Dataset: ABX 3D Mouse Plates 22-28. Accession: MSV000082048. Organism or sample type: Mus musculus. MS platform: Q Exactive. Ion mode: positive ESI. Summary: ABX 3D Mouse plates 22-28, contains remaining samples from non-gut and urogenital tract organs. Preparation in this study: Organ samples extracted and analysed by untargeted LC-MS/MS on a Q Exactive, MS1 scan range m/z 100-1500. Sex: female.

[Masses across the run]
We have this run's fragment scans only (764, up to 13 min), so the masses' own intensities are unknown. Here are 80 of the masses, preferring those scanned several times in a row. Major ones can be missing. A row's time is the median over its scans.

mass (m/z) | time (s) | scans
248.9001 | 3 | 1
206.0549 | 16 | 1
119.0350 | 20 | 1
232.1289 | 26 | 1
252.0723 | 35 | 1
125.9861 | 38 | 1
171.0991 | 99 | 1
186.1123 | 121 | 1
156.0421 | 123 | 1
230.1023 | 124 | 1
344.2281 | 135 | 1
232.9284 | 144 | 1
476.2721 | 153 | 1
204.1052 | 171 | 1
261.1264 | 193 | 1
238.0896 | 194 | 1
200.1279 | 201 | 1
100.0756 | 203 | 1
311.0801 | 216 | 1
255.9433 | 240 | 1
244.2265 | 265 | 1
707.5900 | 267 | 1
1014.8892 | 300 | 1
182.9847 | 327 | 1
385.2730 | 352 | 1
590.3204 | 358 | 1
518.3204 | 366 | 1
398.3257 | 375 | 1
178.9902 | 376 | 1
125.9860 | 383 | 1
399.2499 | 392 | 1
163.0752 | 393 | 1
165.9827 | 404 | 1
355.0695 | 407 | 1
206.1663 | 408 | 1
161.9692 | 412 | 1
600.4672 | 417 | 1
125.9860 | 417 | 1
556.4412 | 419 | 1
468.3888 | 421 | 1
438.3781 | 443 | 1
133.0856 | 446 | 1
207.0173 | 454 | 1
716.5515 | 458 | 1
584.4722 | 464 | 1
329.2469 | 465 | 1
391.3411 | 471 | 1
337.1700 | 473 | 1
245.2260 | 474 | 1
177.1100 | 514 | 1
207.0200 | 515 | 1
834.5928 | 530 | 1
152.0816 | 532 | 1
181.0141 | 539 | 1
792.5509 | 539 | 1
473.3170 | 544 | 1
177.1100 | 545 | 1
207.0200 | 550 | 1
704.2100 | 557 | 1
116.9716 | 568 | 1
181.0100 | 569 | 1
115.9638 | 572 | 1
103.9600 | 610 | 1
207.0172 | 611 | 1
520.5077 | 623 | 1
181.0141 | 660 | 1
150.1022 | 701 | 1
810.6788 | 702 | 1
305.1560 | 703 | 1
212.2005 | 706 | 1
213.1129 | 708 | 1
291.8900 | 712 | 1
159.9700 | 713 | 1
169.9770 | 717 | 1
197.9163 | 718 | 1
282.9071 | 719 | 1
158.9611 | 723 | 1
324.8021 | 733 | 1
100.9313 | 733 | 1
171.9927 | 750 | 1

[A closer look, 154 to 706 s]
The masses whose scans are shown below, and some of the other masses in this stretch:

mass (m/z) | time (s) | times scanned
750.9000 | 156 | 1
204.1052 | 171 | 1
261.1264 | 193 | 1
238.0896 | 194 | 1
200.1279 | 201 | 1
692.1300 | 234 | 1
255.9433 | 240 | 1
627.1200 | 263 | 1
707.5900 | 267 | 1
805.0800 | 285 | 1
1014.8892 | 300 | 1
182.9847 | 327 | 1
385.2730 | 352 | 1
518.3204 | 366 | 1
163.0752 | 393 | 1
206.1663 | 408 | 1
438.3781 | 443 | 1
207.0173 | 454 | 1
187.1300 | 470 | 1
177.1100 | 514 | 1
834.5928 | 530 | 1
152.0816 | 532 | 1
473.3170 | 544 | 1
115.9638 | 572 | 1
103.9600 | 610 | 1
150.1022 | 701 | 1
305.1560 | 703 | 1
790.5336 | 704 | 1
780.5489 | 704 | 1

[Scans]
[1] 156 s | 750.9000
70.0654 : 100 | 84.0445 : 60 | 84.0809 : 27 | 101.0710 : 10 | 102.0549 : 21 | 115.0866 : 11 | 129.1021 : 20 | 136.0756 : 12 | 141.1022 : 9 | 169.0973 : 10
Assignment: Fragments with one fitting formula: 129.1021 C6H13N2O+, 102.0549 C4H8NO2+, 84.0809 C5H10N+, 84.0445 C4H6NO+, 70.0654 C4H8N+. Possible markers: 84.0809 (lysine or pipecolate immonium), 84.0445 (glutamate or glutamine fragment), 70.0654 (proline immonium).

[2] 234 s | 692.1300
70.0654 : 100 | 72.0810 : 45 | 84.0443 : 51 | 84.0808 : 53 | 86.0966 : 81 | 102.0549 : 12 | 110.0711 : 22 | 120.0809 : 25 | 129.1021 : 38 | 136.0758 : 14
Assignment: Fragments with one fitting formula: 86.0966 C5H12N+, 84.0808 C5H10N+, 84.0443 C4H6NO+, 72.0810 C4H10N+, 70.0654 C4H8N+. Possible markers: 86.0966 (leucine or isoleucine immonium), 84.0808 (lysine or pipecolate immonium), 84.0443 (glutamate or glutamine fragment).

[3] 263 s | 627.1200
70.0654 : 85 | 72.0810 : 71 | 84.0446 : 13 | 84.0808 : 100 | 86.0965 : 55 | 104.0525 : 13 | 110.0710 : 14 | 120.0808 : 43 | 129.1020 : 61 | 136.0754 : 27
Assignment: Fragments with one fitting formula: 129.1020 C6H13N2O+, 86.0965 C5H12N+, 84.0808 C5H10N+, 72.0810 C4H10N+, 70.0654 C4H8N+. Possible markers: 86.0965 (leucine or isoleucine immonium), 84.0808 (lysine or pipecolate immonium), 70.0654 (proline immonium).

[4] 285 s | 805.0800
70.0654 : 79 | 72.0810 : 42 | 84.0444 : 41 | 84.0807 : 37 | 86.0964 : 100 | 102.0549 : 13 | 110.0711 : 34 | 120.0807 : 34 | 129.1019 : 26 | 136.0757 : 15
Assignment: Fragments with one fitting formula: 86.0964 C5H12N+, 84.0807 C5H10N+, 84.0444 C4H6NO+, 72.0810 C4H10N+, 70.0654 C4H8N+. Possible markers: 86.0964 (leucine or isoleucine immonium), 84.0807 (lysine or pipecolate immonium), 84.0444 (glutamate or glutamine fragment).

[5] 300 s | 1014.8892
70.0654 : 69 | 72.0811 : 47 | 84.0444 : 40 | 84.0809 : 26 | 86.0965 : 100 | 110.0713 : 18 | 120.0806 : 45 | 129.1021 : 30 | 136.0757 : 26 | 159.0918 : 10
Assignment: Fragments with one fitting formula: 120.0806 C8H10N+, 86.0965 C5H12N+, 84.0444 C4H6NO+, 72.0811 C4H10N+, 70.0654 C4H8N+. Possible markers: 120.0806 (phenylalanine immonium), 86.0965 (leucine or isoleucine immonium), 84.0444 (glutamate or glutamine fragment).

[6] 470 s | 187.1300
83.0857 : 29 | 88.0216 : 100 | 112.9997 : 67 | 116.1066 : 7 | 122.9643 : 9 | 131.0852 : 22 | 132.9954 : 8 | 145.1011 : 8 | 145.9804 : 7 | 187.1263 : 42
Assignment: Fragments with one fitting formula: 116.1066 C6H14NO+.

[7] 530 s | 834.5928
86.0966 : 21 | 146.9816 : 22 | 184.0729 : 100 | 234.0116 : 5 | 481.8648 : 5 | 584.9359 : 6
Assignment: Tentatively the lipid PC 40:7 (C48H82NO8P, [M+H]+). The selected precursor is its M+2 isotope peak. (p = 0.51)

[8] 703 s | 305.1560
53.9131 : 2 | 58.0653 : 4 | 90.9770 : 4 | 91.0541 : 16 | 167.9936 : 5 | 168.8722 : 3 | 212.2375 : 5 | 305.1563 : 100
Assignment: The ion is C12H26NaO7+. This ion alone may not settle the call.

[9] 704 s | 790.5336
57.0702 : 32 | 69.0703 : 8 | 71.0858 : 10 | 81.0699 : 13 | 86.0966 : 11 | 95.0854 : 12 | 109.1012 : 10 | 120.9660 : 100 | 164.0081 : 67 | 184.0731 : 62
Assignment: Ion formula probably C43H78NNaO8P+. (p = 0.58) Class: Glycerophospholipids.

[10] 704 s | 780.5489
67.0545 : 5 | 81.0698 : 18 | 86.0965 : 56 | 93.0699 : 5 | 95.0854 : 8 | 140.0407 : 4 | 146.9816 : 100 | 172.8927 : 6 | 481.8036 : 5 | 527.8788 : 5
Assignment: C42H80NNaO8P+; most likely C42H80NO8P as [M+Na]+. No structure assigned. (p = 0.75) Class: Glycerophospholipids.

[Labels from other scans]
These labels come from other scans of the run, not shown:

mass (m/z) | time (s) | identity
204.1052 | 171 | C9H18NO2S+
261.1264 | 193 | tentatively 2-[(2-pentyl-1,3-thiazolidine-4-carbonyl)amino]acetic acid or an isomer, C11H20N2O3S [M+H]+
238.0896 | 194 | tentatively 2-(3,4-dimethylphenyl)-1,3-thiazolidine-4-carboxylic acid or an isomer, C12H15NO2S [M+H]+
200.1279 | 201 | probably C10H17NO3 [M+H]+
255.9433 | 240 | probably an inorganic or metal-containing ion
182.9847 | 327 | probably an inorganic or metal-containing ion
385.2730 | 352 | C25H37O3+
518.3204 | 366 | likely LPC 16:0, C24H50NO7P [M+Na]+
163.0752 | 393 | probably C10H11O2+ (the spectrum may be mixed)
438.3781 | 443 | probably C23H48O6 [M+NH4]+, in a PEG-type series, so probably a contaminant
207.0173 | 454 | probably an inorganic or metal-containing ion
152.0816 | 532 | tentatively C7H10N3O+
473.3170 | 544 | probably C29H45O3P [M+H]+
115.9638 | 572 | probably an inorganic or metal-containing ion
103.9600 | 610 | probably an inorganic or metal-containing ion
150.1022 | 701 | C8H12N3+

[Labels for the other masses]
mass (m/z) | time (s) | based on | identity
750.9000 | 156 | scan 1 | unknown
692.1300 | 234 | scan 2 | unknown
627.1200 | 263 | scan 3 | unknown
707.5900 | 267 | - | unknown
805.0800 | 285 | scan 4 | unknown
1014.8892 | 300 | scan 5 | unknown
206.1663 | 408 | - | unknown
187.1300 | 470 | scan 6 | unknown
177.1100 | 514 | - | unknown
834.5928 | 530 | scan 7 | perhaps an isotope peak of C48H83NO8P+
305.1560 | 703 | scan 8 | probably C12H26NaO7+
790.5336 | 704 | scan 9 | tentatively C43H78NNaO8P+
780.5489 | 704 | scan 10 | probably C42H80NO8P [M+Na]+